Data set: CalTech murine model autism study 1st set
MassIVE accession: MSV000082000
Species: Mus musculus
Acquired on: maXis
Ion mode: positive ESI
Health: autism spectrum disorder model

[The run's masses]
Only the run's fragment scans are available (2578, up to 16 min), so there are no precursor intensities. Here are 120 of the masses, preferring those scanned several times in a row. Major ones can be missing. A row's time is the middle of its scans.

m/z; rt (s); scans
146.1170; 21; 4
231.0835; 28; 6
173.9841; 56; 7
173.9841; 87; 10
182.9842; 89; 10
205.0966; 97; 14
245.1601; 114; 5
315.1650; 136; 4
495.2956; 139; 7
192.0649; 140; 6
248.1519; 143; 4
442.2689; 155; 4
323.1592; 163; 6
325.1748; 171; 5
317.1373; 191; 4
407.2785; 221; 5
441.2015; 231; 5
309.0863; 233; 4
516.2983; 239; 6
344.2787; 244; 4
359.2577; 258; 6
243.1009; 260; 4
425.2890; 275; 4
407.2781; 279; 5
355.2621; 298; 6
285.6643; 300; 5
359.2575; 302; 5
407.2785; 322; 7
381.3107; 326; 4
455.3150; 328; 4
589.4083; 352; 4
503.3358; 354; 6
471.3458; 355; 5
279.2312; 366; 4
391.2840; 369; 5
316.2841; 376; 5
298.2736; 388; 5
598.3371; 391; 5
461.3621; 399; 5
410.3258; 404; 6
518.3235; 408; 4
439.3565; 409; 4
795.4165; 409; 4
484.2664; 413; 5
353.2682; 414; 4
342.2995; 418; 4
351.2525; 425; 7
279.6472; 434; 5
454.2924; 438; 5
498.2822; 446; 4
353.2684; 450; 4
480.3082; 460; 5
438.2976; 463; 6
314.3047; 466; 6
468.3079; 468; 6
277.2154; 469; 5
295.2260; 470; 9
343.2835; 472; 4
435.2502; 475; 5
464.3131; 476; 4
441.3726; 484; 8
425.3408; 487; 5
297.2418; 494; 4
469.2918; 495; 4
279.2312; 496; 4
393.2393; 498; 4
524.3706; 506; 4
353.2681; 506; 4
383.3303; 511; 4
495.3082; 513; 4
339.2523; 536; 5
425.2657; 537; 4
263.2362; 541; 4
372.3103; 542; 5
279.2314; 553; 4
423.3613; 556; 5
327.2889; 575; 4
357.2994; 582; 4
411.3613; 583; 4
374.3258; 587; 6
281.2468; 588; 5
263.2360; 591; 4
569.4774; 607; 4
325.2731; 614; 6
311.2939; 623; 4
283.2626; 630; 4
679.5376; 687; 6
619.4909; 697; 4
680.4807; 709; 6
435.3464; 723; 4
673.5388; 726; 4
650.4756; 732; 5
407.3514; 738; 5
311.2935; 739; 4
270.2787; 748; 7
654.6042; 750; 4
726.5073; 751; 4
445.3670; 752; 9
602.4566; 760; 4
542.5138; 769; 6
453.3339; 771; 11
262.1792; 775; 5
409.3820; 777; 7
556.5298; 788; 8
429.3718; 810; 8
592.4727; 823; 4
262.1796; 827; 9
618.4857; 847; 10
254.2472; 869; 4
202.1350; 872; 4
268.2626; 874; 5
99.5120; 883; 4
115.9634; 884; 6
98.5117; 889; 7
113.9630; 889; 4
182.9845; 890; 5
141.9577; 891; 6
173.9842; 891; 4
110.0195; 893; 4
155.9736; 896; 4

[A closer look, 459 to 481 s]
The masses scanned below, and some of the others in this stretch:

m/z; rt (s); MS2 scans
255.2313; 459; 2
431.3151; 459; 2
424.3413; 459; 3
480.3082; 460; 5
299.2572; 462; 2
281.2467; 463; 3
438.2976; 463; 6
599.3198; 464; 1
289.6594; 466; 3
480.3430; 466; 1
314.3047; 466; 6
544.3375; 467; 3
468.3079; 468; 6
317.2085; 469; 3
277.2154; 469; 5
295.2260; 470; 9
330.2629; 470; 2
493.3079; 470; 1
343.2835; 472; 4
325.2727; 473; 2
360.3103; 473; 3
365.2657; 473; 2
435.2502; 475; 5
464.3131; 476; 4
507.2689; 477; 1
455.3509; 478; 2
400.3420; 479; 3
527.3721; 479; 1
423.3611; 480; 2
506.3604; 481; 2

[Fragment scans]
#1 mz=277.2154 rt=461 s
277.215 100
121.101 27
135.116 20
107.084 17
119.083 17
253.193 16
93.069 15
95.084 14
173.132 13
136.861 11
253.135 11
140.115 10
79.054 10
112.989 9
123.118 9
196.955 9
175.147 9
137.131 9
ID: Composition C18H29O2+; not identified further.

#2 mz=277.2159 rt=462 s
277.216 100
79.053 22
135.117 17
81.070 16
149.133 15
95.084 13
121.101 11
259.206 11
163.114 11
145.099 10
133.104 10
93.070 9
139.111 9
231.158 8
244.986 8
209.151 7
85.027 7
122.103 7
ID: Composition C18H29O2+; not identified further.

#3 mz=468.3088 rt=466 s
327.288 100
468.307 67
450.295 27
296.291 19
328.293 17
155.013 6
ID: [M+H]+ of LPE 17:0, C22H46NO7P (rule-based lipid annotation). Branching and the place of the chain on the backbone are not determined.
Peaks: 468.307 precursor | 450.295 C22H45NO6P+ loss of H2O | 327.288 C20H39O3+ loss of C2H8NO4P

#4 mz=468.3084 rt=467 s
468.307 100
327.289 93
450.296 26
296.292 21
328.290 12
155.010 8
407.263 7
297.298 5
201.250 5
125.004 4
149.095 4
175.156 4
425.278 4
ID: Lipid: LPE 17:0 (C22H46NO7P, [M+H]+). The spectrum gives chain length, not branching or attachment site.
Peaks: 468.307 precursor | 450.296 C22H45NO6P+ loss of H2O | 155.010 C3H8O5P+ | 149.095 C10H13O+

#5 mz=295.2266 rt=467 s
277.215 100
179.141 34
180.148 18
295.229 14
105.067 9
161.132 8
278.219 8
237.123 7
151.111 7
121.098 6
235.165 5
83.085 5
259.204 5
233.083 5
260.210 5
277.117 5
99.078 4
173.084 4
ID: Tentatively the lipid FA 18:3;O (C18H30O3, [M+H]+).
Peaks: 277.215 C18H29O2+ loss of H2O | 259.204 C18H27O+ loss of 2 H2O | 161.132 C12H17+ loss of C6H14O3 | 151.111 C10H15O+ loss of C8H16O2 | 83.085 C6H11+

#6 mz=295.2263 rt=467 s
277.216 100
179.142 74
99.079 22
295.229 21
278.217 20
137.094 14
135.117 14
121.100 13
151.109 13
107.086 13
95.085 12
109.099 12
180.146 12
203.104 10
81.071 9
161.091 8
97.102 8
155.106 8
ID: Composition C18H31O3+; not identified further. This scan alone may not settle the call.
Peaks: 295.229 precursor | 277.216 C18H29O2+ loss of H2O | 179.142 C12H19O+ loss of C6H12O2 | 155.106 C9H15O2+ loss of C9H16O | 121.100 C9H13+ loss of C9H18O3 | 99.079 C6H11O+ loss of C12H20O2 | 97.102 C7H13+ loss of C11H18O3 | 95.085 C7H11+

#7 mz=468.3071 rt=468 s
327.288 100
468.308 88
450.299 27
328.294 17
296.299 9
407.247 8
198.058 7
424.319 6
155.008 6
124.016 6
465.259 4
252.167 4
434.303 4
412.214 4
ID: Lipid: LPE 17:0 (C22H46NO7P, [M+H]+). The spectrum gives chain length, not branching or attachment site.
Peaks: 468.308 precursor | 327.288 C20H39O3+ loss of C2H8NO4P | 124.016 C2H7NO3P+

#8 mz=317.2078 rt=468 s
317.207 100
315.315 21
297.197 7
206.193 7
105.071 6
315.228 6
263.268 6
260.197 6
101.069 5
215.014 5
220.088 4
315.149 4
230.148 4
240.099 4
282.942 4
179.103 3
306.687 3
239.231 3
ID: Elutes with scan 5, and the two masses fit one molecule, C18H30O3, as [M+H]+ there and [M+Na]+ here. The ion is then C18H30NaO3+.

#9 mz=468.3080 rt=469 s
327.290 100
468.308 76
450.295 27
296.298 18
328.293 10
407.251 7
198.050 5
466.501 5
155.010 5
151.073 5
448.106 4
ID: Composition C22H47NO7P+; not identified further.

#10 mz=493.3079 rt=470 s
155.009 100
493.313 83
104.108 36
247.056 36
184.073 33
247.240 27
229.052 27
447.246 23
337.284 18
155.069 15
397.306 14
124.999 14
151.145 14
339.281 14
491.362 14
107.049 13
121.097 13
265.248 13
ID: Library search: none. No confident formula. Small ions: 121.097 C4H13N2O2+, 107.049 C7H7O+.

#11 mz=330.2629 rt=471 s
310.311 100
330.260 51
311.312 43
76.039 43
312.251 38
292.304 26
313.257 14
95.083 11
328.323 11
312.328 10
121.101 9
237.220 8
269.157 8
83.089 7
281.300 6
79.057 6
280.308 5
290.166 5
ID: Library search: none. No confident formula. Precursor loses H2O to 312.251. Small ions: 76.039 C2H6NO2+.

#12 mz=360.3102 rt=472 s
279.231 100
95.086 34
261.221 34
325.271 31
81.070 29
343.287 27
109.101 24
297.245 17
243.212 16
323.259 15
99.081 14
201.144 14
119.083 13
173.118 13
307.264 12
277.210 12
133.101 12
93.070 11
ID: C20H42NO4+; most likely C20H38O4 as [M+NH4]+. No structure assigned. Likely class: Fatty Acyls.
Peaks: 325.271 C20H37O3+ loss of H2O + NH3 | 279.231 C18H31O2+ | 261.221 C18H29O+ | 133.101 C10H13+ | 109.101 C8H13+ | 95.086 C7H11+ | 93.070 C7H9+ | 81.070 C6H9+

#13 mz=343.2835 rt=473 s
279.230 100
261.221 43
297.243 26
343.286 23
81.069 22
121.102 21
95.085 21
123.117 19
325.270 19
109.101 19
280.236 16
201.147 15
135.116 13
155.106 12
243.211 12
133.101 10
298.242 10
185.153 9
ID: Appears at about the same time as scan 12, and the two masses fit one molecule, C20H38O4, as [M+NH4]+ there and [M+H]+ here. So this ion is probably C20H39O4+.
Peaks: 343.286 precursor | 279.230 C18H31O2+ | 243.211 C18H27+ | 201.147 C11H21O3+ loss of C9H18O | 185.153 C11H21O2+ loss of C9H18O2 | 155.106 C9H15O2+ loss of C11H24O2 | 135.116 C10H15+ | 133.101 C10H13+ | 123.117 C9H15+ | 121.102 C9H13+ | 109.101 C8H13+ | 95.085 C7H11+ | 81.069 C6H9+

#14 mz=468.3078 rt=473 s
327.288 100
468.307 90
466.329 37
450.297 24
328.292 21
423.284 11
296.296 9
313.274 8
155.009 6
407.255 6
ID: Lipid: LPE 17:0 (C22H46NO7P, [M+H]+). The spectrum gives chain length, not branching or attachment site.
Peaks: 468.307 precursor | 450.297 C22H45NO6P+ loss of H2O | 423.284 C21H44O6P+ loss of CH3NO | 407.255 C20H40O6P+ loss of C2H7NO | 327.288 C20H39O3+ loss of C2H8NO4P | 313.274 C19H37O3+ loss of C3H10NO4P | 155.009 C3H8O5P+

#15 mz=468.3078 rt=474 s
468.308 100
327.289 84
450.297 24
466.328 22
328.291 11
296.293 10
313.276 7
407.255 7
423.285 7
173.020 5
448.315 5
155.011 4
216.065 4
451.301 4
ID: Level 3: LPE 17:0 | C22H46NO7P | [M+H]+.
Peaks: 468.308 precursor | 450.297 C22H45NO6P+ loss of H2O | 423.285 C21H44O6P+ loss of CH3NO | 407.255 C20H40O6P+ loss of C2H7NO | 327.289 C20H39O3+ loss of C2H8NO4P | 296.293 C19H38NO+ loss of C3H9O6P | 173.020 C3H10O6P+

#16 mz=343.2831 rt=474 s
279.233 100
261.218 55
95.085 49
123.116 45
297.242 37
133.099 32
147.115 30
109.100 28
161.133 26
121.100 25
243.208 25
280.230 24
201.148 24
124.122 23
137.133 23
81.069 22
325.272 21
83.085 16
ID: Comes out with scan 12, and together they fit one molecule, C20H38O4, as [M+NH4]+ there and [M+H]+ here. So this ion is probably C20H39O4+.

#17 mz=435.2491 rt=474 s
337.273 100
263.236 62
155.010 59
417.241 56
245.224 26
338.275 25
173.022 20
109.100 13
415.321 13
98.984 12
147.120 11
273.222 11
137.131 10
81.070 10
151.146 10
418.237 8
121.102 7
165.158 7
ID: Tentatively the lipid LPA 18:2 (C21H39O7P, [M+H]+). This scan alone may not settle the call.
Peaks: 337.273 C21H37O3+ loss of H3PO4 | 263.236 C18H31O+ loss of C3H9O6P | 155.010 C3H8O5P+ | 109.100 C8H13+ | 98.984 H4O4P+ | 81.070 C6H9+

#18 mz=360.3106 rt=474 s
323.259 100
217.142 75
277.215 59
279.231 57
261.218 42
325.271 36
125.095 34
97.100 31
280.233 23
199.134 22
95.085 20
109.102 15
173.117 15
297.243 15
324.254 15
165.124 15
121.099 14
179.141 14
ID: Composition C20H42NO4+; not identified further. This scan alone may not settle the call.

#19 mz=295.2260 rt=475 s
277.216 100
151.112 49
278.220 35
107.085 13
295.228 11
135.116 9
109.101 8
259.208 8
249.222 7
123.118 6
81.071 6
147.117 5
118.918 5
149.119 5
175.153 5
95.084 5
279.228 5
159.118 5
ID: Composition C18H31O3+; not identified further.

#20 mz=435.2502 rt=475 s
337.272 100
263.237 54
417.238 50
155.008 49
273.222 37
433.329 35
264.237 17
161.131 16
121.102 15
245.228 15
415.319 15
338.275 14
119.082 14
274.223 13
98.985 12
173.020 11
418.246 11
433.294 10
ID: Tentatively the lipid LPA 18:2 (C21H39O7P, [M+H]+). This scan alone may not settle the call.
Peaks: 417.238 C21H38O6P+ loss of H2O | 337.272 C21H37O3+ loss of H3PO4 | 263.237 C18H31O+ loss of C3H9O6P | 173.020 C3H10O6P+ | 161.131 C12H17+ | 98.985 H4O4P+

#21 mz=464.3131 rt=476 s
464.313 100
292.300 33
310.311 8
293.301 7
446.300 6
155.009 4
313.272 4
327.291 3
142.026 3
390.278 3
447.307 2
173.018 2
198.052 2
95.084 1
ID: C23H47NO6P+; most likely C23H46NO6P as [M+H]+. No structure assigned. Likely class: Glycerophospholipids.
Peaks: 464.313 precursor | 446.300 C23H45NO5P+ loss of H2O | 313.272 C19H37O3+ loss of C4H10NO3P | 292.300 C20H38N+ loss of C3H9O6P | 198.052 C5H13NO5P+ | 155.009 C3H8O5P+ | 142.026 C2H9NO4P+
Structure candidates for C23H46NO6P [M+H]+, most likely first: CCCCCC=CCC=CCCCCCCCCNCCOP(=O)(O)OCC(O)CO (in silico) (0.14) | none of these (0.86)

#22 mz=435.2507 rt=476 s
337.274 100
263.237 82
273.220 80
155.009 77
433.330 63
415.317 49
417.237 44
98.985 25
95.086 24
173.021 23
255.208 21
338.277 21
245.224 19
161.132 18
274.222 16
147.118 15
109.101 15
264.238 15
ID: Ion formula probably C21H40O7P+.

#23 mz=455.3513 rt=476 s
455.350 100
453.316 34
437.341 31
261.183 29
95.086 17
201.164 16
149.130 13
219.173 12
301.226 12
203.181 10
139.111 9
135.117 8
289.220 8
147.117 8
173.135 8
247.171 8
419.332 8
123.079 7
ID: Composition C30H47O3+; not identified further.

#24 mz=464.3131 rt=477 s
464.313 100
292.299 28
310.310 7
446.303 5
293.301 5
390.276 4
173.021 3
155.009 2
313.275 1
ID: Lipid LPE O-18:2 (C23H46NO6P, [M+H]+), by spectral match. Compound class: ether lysophosphatidylethanolamine.
Peaks: 464.313 precursor | 390.276 C20H41NO4P+ loss of C3H6O2 | 310.310 C20H40NO+ loss of C3H7O5P | 292.299 C20H38N+ loss of C3H9O6P | 173.021 C3H10O6P+ | 155.009 C3H8O5P+

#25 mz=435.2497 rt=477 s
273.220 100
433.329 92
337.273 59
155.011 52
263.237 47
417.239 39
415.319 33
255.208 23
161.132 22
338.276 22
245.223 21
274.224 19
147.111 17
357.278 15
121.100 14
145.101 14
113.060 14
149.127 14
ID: Tentatively the lipid LPA 18:2 (C21H39O7P, [M+H]+). This scan alone may not settle the call.
Peaks: 417.239 C21H38O6P+ loss of H2O | 337.273 C21H37O3+ loss of H3PO4 | 273.220 C19H29O+ | 263.237 C18H31O+ loss of C3H9O6P | 161.132 C12H17+ | 155.011 C3H8O5P+ | 145.101 C11H13+ | 113.060 C6H9O2+

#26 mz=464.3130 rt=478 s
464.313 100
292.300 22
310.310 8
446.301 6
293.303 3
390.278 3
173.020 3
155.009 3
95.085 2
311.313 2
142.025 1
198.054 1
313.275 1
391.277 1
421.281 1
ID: Composition C23H47NO6P+; not identified further.

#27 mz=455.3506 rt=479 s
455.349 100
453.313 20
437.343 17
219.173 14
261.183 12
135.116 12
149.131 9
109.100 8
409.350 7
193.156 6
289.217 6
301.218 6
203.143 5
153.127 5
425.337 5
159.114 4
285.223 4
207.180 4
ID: Composition C30H47O3+; not identified further.

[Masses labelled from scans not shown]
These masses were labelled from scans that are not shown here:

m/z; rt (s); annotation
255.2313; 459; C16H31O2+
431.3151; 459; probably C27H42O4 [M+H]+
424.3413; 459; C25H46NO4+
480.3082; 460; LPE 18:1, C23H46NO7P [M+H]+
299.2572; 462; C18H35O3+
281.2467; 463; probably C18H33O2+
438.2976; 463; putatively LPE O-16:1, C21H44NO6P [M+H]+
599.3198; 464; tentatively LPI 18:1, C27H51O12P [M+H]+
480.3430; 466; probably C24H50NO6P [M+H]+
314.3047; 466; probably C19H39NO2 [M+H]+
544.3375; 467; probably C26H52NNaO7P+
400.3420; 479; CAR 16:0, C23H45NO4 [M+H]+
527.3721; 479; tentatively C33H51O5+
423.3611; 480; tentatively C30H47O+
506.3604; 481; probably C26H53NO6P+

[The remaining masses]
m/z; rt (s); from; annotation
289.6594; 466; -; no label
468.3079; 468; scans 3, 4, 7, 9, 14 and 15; LPE 17:0, C22H46NO7P [M+H]+
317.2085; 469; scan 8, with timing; probably [M+Na]+ of the molecule that gives 295.2260 (tentatively FA 18:3;O)
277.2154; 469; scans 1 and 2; probably C18H29O2+
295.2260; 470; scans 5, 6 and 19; tentatively FA 18:3;O, C18H30O3 [M+H]+
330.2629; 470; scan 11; no label
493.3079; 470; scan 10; no label
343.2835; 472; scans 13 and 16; probably C20H38O4 [M+H]+
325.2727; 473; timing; probably [M+H-H2O]+ of the molecule that gives 343.2835 (C20H38O4)
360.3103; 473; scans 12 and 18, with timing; probably [M+NH4]+ of the molecule that gives 343.2835 (C20H38O4)
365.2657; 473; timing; probably [M+Na]+ of the molecule that gives 343.2835 (C20H38O4)
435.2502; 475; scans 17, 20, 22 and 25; tentatively LPA 18:2, C21H39O7P [M+H]+
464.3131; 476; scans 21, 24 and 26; putatively LPE O-18:2, C23H46NO6P [M+H]+
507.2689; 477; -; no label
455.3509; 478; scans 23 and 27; probably C30H47O3+

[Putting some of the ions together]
- At 470 s, 2 masses probably come from one molecule, tentatively FA 18:3;O (C18H30O3): 295.2260 [M+H]+ and 317.2085 [M+Na]+.
- At 472 s, 4 masses probably come from one molecule, C20H38O4: 343.2835 [M+H]+, 365.2657 [M+Na]+, 360.3103 [M+NH4]+ and 325.2727 [M+H-H2O]+.